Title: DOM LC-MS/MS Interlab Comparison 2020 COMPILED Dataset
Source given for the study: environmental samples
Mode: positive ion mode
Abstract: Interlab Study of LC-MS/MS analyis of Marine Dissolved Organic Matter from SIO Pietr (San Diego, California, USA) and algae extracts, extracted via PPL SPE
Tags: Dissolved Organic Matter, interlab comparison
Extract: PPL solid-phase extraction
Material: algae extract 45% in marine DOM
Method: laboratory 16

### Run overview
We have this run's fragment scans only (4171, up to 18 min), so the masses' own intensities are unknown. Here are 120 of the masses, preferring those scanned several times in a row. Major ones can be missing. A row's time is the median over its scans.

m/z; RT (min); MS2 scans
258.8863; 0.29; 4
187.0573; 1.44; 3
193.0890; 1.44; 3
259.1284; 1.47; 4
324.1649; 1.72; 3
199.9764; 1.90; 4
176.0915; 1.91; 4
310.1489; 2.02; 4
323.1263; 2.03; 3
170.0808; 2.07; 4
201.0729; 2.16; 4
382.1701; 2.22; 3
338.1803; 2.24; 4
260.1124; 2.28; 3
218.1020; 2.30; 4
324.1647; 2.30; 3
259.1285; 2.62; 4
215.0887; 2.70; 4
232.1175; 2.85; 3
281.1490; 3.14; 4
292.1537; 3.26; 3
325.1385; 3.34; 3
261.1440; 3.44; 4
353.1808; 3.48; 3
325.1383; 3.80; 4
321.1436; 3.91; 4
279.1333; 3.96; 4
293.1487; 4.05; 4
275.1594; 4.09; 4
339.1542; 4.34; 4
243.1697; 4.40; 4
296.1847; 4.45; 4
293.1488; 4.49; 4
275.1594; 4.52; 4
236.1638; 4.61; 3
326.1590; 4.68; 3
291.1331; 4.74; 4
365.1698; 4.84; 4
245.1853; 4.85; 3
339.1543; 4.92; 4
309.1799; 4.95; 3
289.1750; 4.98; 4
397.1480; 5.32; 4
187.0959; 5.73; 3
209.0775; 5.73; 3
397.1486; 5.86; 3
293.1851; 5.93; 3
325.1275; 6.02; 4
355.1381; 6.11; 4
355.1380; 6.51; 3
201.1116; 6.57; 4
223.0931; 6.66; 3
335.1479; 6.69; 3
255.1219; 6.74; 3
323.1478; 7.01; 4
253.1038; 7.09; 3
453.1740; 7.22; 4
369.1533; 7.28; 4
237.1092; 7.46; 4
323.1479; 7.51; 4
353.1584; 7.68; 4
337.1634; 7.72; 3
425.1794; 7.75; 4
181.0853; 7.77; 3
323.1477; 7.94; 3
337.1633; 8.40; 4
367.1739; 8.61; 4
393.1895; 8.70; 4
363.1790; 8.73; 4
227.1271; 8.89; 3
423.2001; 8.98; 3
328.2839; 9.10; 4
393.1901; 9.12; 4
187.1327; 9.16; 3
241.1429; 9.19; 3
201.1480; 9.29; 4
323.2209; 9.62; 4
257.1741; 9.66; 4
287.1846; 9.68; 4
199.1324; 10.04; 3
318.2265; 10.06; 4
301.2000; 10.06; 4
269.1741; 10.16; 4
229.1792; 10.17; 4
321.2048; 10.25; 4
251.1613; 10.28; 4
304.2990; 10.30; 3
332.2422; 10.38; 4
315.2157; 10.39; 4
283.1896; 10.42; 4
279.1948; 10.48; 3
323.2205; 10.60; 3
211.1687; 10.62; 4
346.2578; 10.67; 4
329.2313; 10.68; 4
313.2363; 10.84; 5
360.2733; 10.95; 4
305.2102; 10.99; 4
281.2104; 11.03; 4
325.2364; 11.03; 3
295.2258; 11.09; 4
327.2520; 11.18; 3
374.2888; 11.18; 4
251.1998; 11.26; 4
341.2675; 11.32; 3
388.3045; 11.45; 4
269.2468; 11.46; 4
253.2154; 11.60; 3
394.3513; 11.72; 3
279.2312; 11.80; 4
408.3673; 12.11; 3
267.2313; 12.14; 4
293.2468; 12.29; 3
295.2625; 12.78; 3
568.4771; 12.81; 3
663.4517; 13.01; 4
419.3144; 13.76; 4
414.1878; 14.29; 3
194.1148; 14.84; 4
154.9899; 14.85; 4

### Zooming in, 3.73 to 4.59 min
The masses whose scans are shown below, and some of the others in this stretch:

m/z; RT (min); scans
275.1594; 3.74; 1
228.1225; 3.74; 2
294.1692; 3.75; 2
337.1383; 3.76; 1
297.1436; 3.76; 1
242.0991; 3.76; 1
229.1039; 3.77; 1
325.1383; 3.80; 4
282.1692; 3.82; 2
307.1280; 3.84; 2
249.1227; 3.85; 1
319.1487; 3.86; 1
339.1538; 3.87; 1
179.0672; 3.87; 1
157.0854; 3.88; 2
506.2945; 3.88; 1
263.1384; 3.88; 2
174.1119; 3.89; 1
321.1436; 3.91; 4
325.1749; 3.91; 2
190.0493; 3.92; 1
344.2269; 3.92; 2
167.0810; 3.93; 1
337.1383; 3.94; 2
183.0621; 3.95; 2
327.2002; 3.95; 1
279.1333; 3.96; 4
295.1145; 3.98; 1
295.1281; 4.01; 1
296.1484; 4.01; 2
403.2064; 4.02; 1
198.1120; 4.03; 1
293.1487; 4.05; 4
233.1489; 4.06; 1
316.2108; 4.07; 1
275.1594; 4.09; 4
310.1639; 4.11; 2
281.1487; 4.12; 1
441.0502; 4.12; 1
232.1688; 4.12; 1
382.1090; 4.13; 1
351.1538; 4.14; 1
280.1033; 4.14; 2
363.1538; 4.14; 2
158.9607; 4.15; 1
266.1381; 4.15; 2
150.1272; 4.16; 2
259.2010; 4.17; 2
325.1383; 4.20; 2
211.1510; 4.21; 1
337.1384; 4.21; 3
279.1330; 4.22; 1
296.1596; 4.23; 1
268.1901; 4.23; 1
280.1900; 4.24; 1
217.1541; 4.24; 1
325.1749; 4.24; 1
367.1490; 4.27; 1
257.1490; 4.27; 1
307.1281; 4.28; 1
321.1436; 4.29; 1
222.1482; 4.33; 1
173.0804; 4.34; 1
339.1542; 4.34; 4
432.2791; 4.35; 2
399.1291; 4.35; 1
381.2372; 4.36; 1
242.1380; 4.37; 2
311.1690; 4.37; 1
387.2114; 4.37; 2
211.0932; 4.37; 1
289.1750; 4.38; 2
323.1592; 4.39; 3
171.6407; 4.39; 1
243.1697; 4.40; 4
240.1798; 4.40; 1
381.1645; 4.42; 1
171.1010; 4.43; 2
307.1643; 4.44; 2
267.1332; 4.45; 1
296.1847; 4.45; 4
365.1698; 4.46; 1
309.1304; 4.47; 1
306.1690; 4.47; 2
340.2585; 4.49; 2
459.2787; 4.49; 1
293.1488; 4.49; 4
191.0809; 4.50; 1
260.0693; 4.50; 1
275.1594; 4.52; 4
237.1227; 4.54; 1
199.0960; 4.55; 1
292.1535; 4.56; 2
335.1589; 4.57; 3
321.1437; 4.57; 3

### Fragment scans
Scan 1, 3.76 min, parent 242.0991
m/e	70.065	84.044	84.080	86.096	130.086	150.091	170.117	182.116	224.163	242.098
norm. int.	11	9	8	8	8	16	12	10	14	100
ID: Ion formula probably C9H17NNaO5+. This ion alone may not settle the call.
Annotated peaks:
  m/z 70.065 C4H8N+ (C5H9NaO5 lost)
  m/z 84.044 C4H6NO+ (C5H11NaO4 lost)
  m/z 84.080 C5H10N+ (C4H7NaO5 lost)
  m/z 86.096 C5H12N+ (C4H5NaO5 lost)
  m/z 130.086 C6H12NO2+ (C3H5NaO3 lost)
  m/z 150.091 C9H12NO+
  m/z 242.098 C9H17NNaO5+ (precursor)

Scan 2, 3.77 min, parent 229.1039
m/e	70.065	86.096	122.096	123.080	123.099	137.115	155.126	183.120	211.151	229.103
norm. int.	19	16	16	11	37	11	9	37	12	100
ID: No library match. No formula scored well. Fragments with one fitting formula: 122.096 C8H12N+, 86.096 C5H12N+, 70.065 C4H8N+.

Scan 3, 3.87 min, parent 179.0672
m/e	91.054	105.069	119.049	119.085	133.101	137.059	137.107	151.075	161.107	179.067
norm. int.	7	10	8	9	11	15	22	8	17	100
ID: Composition C8H12NaO3+; not identified further. This ion alone may not settle the call.

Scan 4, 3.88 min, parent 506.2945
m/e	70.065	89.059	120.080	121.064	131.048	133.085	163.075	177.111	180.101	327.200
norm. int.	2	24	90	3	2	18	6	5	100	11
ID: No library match. Ranked ion formulas (unconfirmed): C24H44NO10+, score 0.90. If right, neutral C24H40O10, [M+NH4]+. Assuming C24H44NO10+: assigned product ions: 327.200 C14H31O8+, 180.101 C10H14NO2+, 177.111 C8H17O4+, 163.075 C10H11O2+, 133.085 C6H13O3+, 89.059 C4H9O2+.

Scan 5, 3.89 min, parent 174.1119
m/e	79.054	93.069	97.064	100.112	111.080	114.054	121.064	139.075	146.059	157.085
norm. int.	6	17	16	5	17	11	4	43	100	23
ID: Ion C8H16NO3+, likely [M+NH4]+ of C8H12O3; structure open.
Annotated peaks:
  m/z 79.054 C6H7+
  m/z 93.069 C7H9+
  m/z 97.064 C6H9O+ (C2H7NO2 lost)
  m/z 111.080 C7H11O+ (CH5NO2 lost)
  m/z 121.064 C8H9O+ (2 H2O + NH3 lost)
  m/z 139.075 C8H11O2+ (H2O + NH3 lost)
  m/z 157.085 C8H13O3+ (NH3 lost)

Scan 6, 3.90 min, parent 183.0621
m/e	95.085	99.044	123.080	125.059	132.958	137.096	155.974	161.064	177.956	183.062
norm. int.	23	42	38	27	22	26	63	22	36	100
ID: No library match. No formula scored well. Fragments with one fitting formula: 99.044 C5H7O2+.

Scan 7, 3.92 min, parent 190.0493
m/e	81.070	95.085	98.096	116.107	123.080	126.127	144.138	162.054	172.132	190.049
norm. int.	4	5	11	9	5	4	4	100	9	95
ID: Ion C10H8NO3+, likely [M+H]+ of C10H7NO3; structure open.
Chance of each structure for C10H7NO3 [M+H]+:
  37% Kynurenic acid, O=C(O)c1cc(=O)c2ccccc2[nH]1
  7% 8-hydroxy-2-quinolinecarboxylic acid, O=C(O)c1ccc2cccc(O)c2n1
  56% none of these
Annotated peaks:
  m/z 162.054 C9H8NO2+ (CO lost)
  m/z 190.049 C10H8NO3+ (precursor)

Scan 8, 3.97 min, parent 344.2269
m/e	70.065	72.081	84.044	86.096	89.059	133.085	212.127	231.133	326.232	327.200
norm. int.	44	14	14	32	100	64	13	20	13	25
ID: Ion formula probably C14H34NO8+.
Annotated peaks:
  m/z 89.059 C4H9O2+
  m/z 133.085 C6H13O3+
  m/z 212.127 C11H18NO3+
  m/z 327.200 C14H31O8+ (NH3 lost)

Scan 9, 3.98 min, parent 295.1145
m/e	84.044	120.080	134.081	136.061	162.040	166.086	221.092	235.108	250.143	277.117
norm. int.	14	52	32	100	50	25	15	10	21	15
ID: Ion formula probably C11H15N6O4+.
Annotated peaks:
  m/z 84.044 C4H6NO+
  m/z 120.080 C8H10N+ (C3H5N5O4 lost)
  m/z 134.081 C5H12NO3+ (C6H3N5O lost)
  m/z 136.061 C5H6N5+ (C6H9NO4 lost)
  m/z 162.040 C6H4N5O+ (C5H11NO3 lost)

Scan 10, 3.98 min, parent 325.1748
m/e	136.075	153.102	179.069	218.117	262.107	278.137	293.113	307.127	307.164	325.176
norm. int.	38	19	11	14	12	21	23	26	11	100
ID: Ion formula probably C16H25N2O5+.
Annotated peaks:
  m/z 136.075 C8H10NO+ (C8H15NO4 lost)
  m/z 153.102 C8H13N2O+ (C8H12O4 lost)
  m/z 179.069 C10H11O3+ (C6H14N2O2 lost)
  m/z 218.117 C13H16NO2+ (C3H9NO3 lost)
  m/z 262.107 C14H16NO4+
  m/z 278.137 C15H20NO4+ (CH5NO lost)
  m/z 307.164 C16H23N2O4+ (H2O lost)
  m/z 325.176 C16H25N2O5+ (precursor)

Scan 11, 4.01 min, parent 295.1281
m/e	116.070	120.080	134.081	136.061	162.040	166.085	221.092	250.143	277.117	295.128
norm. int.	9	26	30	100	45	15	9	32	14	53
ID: Ion formula probably C14H19N2O5+.

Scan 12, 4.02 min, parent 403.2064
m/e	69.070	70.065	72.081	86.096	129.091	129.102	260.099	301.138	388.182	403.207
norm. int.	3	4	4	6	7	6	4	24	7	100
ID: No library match. Ranked ion formulas (unconfirmed): C18H31N2O8+, score 0.56. Assuming C18H31N2O8+: assigned ions: 301.138 C13H21N2O6+, 129.102 C6H13N2O+, 129.091 C7H13O2+, 86.096 C5H12N+, 72.081 C4H10N+, 70.065 C4H8N+, 69.070 C5H9+.

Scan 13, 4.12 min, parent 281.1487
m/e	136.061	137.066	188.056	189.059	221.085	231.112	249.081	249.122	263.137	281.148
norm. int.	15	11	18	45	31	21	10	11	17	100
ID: Composition C14H21N2O4+; not identified further. A better scan would help confirm this.

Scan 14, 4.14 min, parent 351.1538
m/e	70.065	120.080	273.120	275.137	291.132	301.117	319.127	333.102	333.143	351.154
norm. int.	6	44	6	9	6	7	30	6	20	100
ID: Reads as metal adduct ion.

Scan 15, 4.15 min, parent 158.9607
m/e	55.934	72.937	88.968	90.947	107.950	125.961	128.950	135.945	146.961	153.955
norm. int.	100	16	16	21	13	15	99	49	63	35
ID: Reads as inorganic or metal-containing ion.

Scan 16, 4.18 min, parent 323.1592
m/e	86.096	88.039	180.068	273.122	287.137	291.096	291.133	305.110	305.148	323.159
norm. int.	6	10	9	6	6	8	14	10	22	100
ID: Ion C16H23N2O5+, likely [M+H]+ of C16H22N2O5; structure open. A better scan would help confirm this.
Chance of each structure for C16H22N2O5 [M+H]+:
  17% COC(=O)C(N)CCC(=O)NC(Cc1ccccc1)C(=O)OC (in silico)
  83% none of these
Annotated peaks:
  m/z 86.096 C5H12N+
  m/z 88.039 C3H6NO2+
  m/z 273.122 C15H17N2O3+
  m/z 291.133 C15H19N2O4+ (CH4O lost)
  m/z 305.148 C16H21N2O4+ (H2O lost)
  m/z 323.159 C16H23N2O5+ (precursor)

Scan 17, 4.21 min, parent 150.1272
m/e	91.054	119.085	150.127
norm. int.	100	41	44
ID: Composition C10H16N+; not identified further.
Annotated peaks:
  m/z 91.054 C7H7+ (C3H9N lost)
  m/z 119.085 C9H11+ (CH5N lost)
  m/z 150.127 C10H16N+ (precursor)

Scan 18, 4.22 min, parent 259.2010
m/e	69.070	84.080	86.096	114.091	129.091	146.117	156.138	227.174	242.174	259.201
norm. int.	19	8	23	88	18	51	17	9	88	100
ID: Ion C13H27N2O3+, likely [M+H]+ of C13H26N2O3; structure open.
Chance of each structure for C13H26N2O3 [M+H]+:
  14% methyl 6-(6-aminohexanoylamino)hexanoate, COC(=O)CCCCCNC(=O)CCCCCN (in silico)
  86% none of these
Annotated peaks:
  m/z 69.070 C5H9+ (C8H18N2O3 lost)
  m/z 84.080 C5H10N+ (C8H17NO3 lost)
  m/z 86.096 C5H12N+ (C8H15NO3 lost)
  m/z 114.091 C6H12NO+ (C7H15NO2 lost)
  m/z 129.091 C7H13O2+ (C6H14N2O lost)
  m/z 146.117 C7H16NO2+ (C6H11NO lost)
  m/z 156.138 C9H18NO+ (C4H9NO2 lost)
  m/z 227.174 C12H23N2O2+ (CH4O lost)
  m/z 242.174 C13H24NO3+ (NH3 lost)
  m/z 259.201 C13H27N2O3+ (precursor)

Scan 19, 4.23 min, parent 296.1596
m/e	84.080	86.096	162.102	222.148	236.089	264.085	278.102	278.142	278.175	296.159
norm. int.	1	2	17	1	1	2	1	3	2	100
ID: Ion formula probably C14H22N3O4+. This ion alone may not settle the call.
Annotated peaks:
  m/z 84.080 C5H10N+
  m/z 86.096 C5H12N+
  m/z 162.102 C9H12N3+ (C5H10O4 lost)
  m/z 222.148 C13H20NO2+ (CH2N2O2 lost)
  m/z 296.159 C14H22N3O4+ (precursor)

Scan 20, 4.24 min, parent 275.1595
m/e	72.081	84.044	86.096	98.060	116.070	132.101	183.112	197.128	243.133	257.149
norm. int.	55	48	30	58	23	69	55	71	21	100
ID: Ion C12H23N2O5+, likely [M+H]+ of C12H22N2O5; structure open. Class: Carboxylic acids and derivatives.
Annotated peaks:
  m/z 72.081 C4H10N+
  m/z 84.044 C4H6NO+ (C8H17NO4 lost)
  m/z 86.096 C5H12N+ (C7H11NO5 lost)
  m/z 98.060 C5H8NO+ (C7H15NO4 lost)
  m/z 116.070 C5H10NO2+ (C7H13NO3 lost)
  m/z 132.101 C6H14NO2+ (C6H9NO3 lost)
  m/z 183.112 C9H15N2O2+ (C3H8O3 lost)
  m/z 197.128 C10H17N2O2+ (C2H6O3 lost)
  m/z 243.133 C11H19N2O4+ (CH4O lost)
  m/z 257.149 C12H21N2O4+ (H2O lost)

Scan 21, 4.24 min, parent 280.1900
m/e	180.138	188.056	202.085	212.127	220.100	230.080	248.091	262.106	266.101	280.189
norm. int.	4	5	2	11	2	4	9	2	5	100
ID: Ion formula probably C16H26NO3+. A better scan would help confirm this.

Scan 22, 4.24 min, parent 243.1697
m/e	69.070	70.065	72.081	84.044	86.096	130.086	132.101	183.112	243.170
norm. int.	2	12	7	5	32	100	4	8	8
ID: Ion C12H23N2O3+, likely [M+H]+ of C12H22N2O3; structure open.
Annotated peaks:
  m/z 70.065 C4H8N+ (C8H15NO3 lost)
  m/z 72.081 C4H10N+ (C8H13NO3 lost)
  m/z 84.044 C4H6NO+ (C8H17NO2 lost)
  m/z 86.096 C5H12N+ (C7H11NO3 lost)
  m/z 130.086 C6H12NO2+ (C6H11NO lost)
  m/z 183.112 C9H15N2O2+ (C3H8O lost)
  m/z 243.170 C12H23N2O3+ (precursor)

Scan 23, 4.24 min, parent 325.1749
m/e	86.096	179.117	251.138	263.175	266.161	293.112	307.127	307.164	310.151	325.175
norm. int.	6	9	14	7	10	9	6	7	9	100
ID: Composition C16H25N2O5+; not identified further. This ion alone may not settle the call.
Annotated peaks:
  m/z 86.096 C5H12N+
  m/z 179.117 C10H15N2O+ (C6H10O4 lost)
  m/z 251.138 C13H19N2O3+ (C3H6O2 lost)
  m/z 263.175 C15H23N2O2+ (CH2O3 lost)
  m/z 266.161 C14H22N2O3+•
  m/z 307.164 C16H23N2O4+ (H2O lost)
  m/z 310.151 C15H22N2O5+•
  m/z 325.175 C16H25N2O5+ (precursor)

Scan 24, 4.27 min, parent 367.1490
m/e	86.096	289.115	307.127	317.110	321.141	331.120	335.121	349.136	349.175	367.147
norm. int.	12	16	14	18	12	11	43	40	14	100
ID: Ion formula probably C17H23N2O7+.
Annotated peaks:
  m/z 86.096 C5H12N+
  m/z 289.115 C12H19NO7+•
  m/z 335.121 C16H19N2O6+ (CH4O lost)
  m/z 367.147 C17H23N2O7+ (precursor)

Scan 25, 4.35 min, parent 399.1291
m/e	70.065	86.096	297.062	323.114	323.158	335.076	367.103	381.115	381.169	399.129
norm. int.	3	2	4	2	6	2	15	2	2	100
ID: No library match. No formula scored well. Mass differences fit CH4O to 367.103. Fragments with one fitting formula: 86.096 C5H12N+, 70.065 C4H8N+.

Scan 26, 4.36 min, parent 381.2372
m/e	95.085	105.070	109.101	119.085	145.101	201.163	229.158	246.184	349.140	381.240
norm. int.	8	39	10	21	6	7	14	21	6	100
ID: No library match. Ranked ion formulas (unconfirmed): C20H33N2O5+, score 0.42. Fragments with one fitting formula: 145.101 C11H13+, 119.085 C9H11+, 109.101 C8H13+, 105.070 C8H9+, 95.085 C7H11+.

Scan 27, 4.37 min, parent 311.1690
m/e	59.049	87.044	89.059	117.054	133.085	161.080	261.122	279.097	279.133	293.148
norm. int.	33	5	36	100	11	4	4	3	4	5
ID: Tentatively COC(=O)COCCOCCOCCOCCOCCO or a related isomer (C13H26O8, [M+H]+). Class: Carboxylic acids and derivatives.
Chance of each structure for C13H26O8 [M+H]+:
  36% COC(=O)COCCOCCOCCOCCOCCO
  64% none of these
Annotated peaks:
  m/z 59.049 C3H7O+
  m/z 87.044 C4H7O2+
  m/z 89.059 C4H9O2+
  m/z 117.054 C5H9O3+ (C8H18O5 lost)
  m/z 133.085 C6H13O3+ (C7H14O5 lost)

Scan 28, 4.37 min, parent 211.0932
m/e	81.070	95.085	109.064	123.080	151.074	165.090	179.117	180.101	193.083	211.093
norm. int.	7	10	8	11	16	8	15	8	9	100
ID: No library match. No formula scored well. Mass differences fit H2O to 193.083. Fragments with one fitting formula: 95.085 C7H11+, 81.070 C6H9+.

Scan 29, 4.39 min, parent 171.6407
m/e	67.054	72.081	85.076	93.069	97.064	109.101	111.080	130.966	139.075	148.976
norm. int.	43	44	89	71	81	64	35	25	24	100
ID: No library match. No formula scored well.

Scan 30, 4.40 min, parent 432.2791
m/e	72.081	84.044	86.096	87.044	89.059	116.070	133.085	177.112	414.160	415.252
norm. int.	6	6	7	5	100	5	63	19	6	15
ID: Likely Nonaethylene glycol, OCCOCCOCCOCCOCCOCCOCCOCCOCCO (C18H38O10, [M+NH4]+).
Chance of each structure for C18H38O10 [M+NH4]+:
  84% Nonaethylene glycol, OCCOCCOCCOCCOCCOCCOCCOCCOCCO
  16% none of these
Annotated peaks:
  m/z 87.044 C4H7O2+
  m/z 89.059 C4H9O2+ from *CCOCCO
  m/z 133.085 C6H13O3+ from *CCOCCOCCO
  m/z 177.112 C8H17O4+ from *CCOCCOCCOCCO
  m/z 415.252 C18H39O10+ (NH3 lost)

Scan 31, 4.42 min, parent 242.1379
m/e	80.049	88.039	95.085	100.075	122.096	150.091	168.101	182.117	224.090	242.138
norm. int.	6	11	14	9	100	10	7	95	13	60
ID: Tentatively C=C(C)C1CNC(C(=O)OC)C1CC(=O)OC (C12H19NO4, [M+H]+).
Chance of each structure for C12H19NO4 [M+H]+:
  51% C=C(C)C1CNC(C(=O)OC)C1CC(=O)OC
  49% none of these
Annotated peaks:
  m/z 80.049 C5H6N+ (C7H14O4 lost)
  m/z 88.039 C3H6NO2+ (C9H14O2 lost)
  m/z 95.085 C7H11+ (C5H9NO4 lost)
  m/z 100.075 C5H10NO+ (C7H10O3 lost)
  m/z 122.096 C8H12N+ (C4H8O4 lost)
  m/z 150.091 C9H12NO+ (C3H8O3 lost)
  m/z 168.101 C9H14NO2+ (C3H6O2 lost)
  m/z 182.117 C10H16NO2+ (C2H4O2 lost)
  m/z 242.138 C12H20NO4+ (precursor)

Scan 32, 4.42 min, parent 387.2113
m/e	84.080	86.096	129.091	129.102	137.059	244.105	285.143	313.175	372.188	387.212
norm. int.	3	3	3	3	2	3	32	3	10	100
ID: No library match. Ranked ion formulas (unconfirmed): C18H31N2O7+, score 0.59. If right, neutral C18H30N2O7, [M+H]+. Assuming C18H31N2O7+: peaks explained: 313.175 C15H25N2O5+, 285.143 C13H21N2O5+, 137.059 C8H9O2+, 129.102 C6H13N2O+, 129.091 C7H13O2+, 86.096 C5H12N+, 84.080 C5H10N+.

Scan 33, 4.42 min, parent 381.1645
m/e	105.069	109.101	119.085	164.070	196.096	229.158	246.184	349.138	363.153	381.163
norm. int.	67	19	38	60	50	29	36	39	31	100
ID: Composition C18H25N2O7+; not identified further. A better scan would help confirm this.
Annotated peaks:
  m/z 105.069 C8H9+
  m/z 109.101 C8H13+
  m/z 119.085 C9H11+
  m/z 164.070 C9H10NO2+
  m/z 196.096 C10H14NO3+ (C8H11NO4 lost)
  m/z 229.158 C16H21O+ (C2H4N2O6 lost)
  m/z 246.184 C16H24NO+ (C2HNO6 lost)
  m/z 349.138 C17H21N2O6+ (CH4O lost)
  m/z 363.153 C18H23N2O6+ (H2O lost)
  m/z 381.163 C18H25N2O7+ (precursor)

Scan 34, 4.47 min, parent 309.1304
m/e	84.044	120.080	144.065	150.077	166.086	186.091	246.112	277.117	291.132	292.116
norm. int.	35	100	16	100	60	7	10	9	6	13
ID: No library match. No formula scored well. Fragments with one fitting formula: 166.086 C9H12NO2+, 150.077 C6H8N5+, 144.065 C6H10NO3+, 120.080 C8H10N+, 84.044 C4H6NO+.

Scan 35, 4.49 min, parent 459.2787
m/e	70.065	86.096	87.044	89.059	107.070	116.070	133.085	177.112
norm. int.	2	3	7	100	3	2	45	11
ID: Tentatively decaethylene glycol, OCCOCCOCCOCCOCCOCCOCCOCCOCCOCCO (C20H42O11, [M+H]+).
Chance of each structure for C20H42O11 [M+H]+:
  61% decaethylene glycol, OCCOCCOCCOCCOCCOCCOCCOCCOCCOCCO
  39% none of these
Annotated peaks:
  m/z 87.044 C4H7O2+
  m/z 89.059 C4H9O2+
  m/z 133.085 C6H13O3+
  m/z 177.112 C8H17O4+

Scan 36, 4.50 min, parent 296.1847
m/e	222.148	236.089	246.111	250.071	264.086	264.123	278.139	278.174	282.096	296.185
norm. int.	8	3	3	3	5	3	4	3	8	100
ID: Composition C16H26NO4+; not identified further. A better scan would help confirm this.

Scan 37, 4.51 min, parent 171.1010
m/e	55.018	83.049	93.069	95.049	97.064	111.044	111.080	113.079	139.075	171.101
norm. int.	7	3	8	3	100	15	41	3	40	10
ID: Ion C9H15O3+, likely [M+H]+ of C9H14O3; structure open.
Annotated peaks:
  m/z 55.018 C3H3O+ (C6H12O2 lost)
  m/z 93.069 C7H9+ (C2H6O3 lost)
  m/z 97.064 C6H9O+ (C3H6O2 lost)
  m/z 111.044 C6H7O2+ (C3H8O lost)
  m/z 111.080 C7H11O+ (C2H4O2 lost)
  m/z 139.075 C8H11O2+ (CH4O lost)
  m/z 171.101 C9H15O3+ (precursor)

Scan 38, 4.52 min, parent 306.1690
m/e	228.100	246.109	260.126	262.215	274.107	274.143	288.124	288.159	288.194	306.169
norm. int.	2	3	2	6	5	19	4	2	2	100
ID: Composition C17H24NO4+; not identified further.
Chance of each structure for C17H23NO4 [M+H]+:
  14% COC1CC=C2CCN3CCCC4(O)COC(=O)C=C4C23C1
  4% COC1CC=C2CCN3CCCC4(CO)OC(=O)C=C4C23C1
  82% none of these
Annotated peaks:
  m/z 228.100 C14H14NO2+
  m/z 274.143 C16H20NO3+ (CH4O lost)
  m/z 288.159 C17H22NO3+ (H2O lost)
  m/z 306.169 C17H24NO4+ (precursor)

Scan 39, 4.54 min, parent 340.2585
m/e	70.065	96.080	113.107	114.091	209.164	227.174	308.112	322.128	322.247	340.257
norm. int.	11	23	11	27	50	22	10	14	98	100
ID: Tentatively O=C1CCCCCNC(=O)CCCCCNC(=O)CCCCCN1 (C18H33N3O3, [M+H]+).
Chance of each structure:
  61% O=C1CCCCCNC(=O)CCCCCNC(=O)CCCCCN1 as [M+H]+
  3% 6-[6-(6-aminohexanoylamino)hexanoylamino]hexanoic acid, NCCCCCC(=O)NCCCCCC(=O)NCCCCCC(=O)O as [M+H-H2O]+
  36% none of these
Annotated peaks:
  m/z 70.065 C4H8N+
  m/z 96.080 C6H10N+
  m/z 113.107 C6H13N2+
  m/z 114.091 C6H12NO+
  m/z 209.164 C12H21N2O+ (C6H13NO2 lost)
  m/z 227.174 C12H23N2O2+ (C6H11NO lost)
  m/z 322.247 C18H32N3O2+ (H2O lost)
  m/z 340.257 C18H34N3O3+ (precursor)

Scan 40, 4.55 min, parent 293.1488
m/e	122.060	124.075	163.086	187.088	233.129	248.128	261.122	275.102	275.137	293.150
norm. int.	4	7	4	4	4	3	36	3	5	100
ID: Composition C15H21N2O4+; not identified further.
Annotated peaks:
  m/z 122.060 C7H8NO+ (C8H13NO3 lost)
  m/z 124.075 C7H10NO+ (C8H11NO3 lost)
  m/z 163.086 C9H11N2O+ (C6H10O3 lost)
  m/z 248.128 C14H18NO3+ (CH3NO lost)
  m/z 261.122 C14H17N2O3+ (CH4O lost)
  m/z 275.137 C15H19N2O3+ (H2O lost)
  m/z 293.150 C15H21N2O4+ (precursor)

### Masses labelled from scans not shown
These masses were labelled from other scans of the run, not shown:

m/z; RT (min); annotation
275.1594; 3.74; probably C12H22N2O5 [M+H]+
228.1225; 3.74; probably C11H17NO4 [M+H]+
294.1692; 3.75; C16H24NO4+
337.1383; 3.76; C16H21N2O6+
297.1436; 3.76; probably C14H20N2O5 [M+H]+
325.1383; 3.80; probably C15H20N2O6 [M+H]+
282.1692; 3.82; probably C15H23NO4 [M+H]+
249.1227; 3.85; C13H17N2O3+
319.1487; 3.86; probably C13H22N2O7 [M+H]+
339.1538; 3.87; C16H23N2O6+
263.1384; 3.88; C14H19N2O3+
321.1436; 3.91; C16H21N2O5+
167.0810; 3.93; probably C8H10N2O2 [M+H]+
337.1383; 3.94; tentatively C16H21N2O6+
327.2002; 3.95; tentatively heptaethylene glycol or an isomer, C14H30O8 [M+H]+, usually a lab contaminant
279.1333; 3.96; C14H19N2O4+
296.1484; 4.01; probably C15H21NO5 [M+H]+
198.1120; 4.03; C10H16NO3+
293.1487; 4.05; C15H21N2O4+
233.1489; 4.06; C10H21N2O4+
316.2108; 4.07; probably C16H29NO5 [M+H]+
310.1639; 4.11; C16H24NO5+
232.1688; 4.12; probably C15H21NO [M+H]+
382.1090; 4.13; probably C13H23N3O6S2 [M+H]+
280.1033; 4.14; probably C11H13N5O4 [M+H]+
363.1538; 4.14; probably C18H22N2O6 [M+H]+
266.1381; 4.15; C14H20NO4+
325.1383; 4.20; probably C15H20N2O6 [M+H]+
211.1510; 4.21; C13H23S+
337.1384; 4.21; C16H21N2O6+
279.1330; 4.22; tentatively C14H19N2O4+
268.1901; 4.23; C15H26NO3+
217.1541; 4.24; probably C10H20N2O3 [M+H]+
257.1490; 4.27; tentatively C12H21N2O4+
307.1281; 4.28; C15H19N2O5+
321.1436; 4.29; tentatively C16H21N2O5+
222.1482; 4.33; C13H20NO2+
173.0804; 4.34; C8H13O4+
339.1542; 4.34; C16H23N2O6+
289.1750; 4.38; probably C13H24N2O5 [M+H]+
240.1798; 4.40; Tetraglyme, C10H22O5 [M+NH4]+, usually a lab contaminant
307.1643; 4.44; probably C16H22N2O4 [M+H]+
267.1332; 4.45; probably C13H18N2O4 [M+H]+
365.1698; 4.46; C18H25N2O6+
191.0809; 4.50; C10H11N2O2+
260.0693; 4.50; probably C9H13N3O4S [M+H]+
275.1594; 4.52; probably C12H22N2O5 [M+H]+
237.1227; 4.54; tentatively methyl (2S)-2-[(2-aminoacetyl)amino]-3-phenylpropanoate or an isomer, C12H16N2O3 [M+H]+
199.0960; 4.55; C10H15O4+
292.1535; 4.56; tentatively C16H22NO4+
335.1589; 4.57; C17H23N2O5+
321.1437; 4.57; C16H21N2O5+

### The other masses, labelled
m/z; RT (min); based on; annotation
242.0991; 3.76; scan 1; tentatively C9H17NNaO5+
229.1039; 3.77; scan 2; unassigned
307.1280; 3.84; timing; probably [M+H-H2O]+ of the molecule that gives 325.1383 (C15H20N2O6)
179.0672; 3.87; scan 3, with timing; probably [M+Na]+ of the molecule that gives 174.1119 (C8H12O3)
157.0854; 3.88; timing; probably [M+H]+ of the molecule that gives 174.1119 (C8H12O3)
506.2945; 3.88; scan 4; unassigned
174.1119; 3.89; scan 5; probably C8H12O3 [M+NH4]+
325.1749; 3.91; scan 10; tentatively C16H25N2O5+
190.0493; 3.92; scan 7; probably C10H7NO3 [M+H]+
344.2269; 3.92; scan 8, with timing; probably [M+NH4]+ of the molecule that gives 327.2002 (tentatively heptaethylene glycol or an isomer), usually a lab contaminant
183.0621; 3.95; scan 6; unassigned
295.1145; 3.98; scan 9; tentatively C11H15N6O4+
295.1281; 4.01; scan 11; tentatively C14H19N2O5+
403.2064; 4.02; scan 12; unassigned
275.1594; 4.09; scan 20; probably C12H22N2O5 [M+H]+
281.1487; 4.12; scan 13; probably C14H21N2O4+
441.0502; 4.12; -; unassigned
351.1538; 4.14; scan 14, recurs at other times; probably a metal adduct ion (perhaps background, or a peak's tail)
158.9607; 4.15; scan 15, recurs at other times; probably an inorganic or metal-containing ion (perhaps background, or a peak's tail)
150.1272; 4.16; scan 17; C10H16N+
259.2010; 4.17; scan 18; probably C13H26N2O3 [M+H]+
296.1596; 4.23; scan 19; tentatively C14H22N3O4+
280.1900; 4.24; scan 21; tentatively C16H26NO3+
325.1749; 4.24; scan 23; probably C16H25N2O5+
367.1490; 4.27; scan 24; tentatively C17H23N2O7+
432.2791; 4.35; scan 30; likely Nonaethylene glycol, C18H38O10 [M+NH4]+, usually a lab contaminant
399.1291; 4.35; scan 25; unassigned
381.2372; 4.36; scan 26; unassigned
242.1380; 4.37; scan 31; tentatively C=C(C)C1CNC(C(=O)OC)C1CC(=O)OC, C12H19NO4 [M+H]+
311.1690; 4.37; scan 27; tentatively COC(=O)COCCOCCOCCOCCOCCO or an isomer, C13H26O8 [M+H]+, usually a lab contaminant
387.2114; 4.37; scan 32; unassigned
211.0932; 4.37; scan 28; unassigned
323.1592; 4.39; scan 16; probably C16H22N2O5 [M+H]+
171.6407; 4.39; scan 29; unassigned
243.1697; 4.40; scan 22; probably C12H22N2O3 [M+H]+
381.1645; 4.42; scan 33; probably C18H25N2O7+
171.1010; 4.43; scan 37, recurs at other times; probably C9H14O3 [M+H]+ (perhaps background, or a peak's tail)
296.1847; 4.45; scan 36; probably C16H26NO4+
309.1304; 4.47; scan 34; unassigned
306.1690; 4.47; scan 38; C17H24NO4+
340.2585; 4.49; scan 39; tentatively O=C1CCCCCNC(=O)CCCCCNC(=O)CCCCCN1, C18H33N3O3 [M+H]+, usually a lab contaminant
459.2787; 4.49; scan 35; tentatively decaethylene glycol, C20H42O11 [M+H]+, usually a lab contaminant
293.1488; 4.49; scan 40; C15H21N2O4+

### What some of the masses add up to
- At 3.80 min, 2 masses probably come from one molecule, C15H20N2O6: 325.1383 [M+H]+ and 307.1280 [M+H-H2O]+.
- At 3.89 min, 3 masses probably come from one molecule, C8H12O3: 174.1119 [M+NH4]+, 157.0854 [M+H]+ and 179.0672 [M+Na]+.
- At 3.95 min, 2 masses probably come from one molecule, tentatively heptaethylene glycol or an isomer (C14H30O8), usually a lab contaminant: 327.2002 [M+H]+ and 344.2269 [M+NH4]+.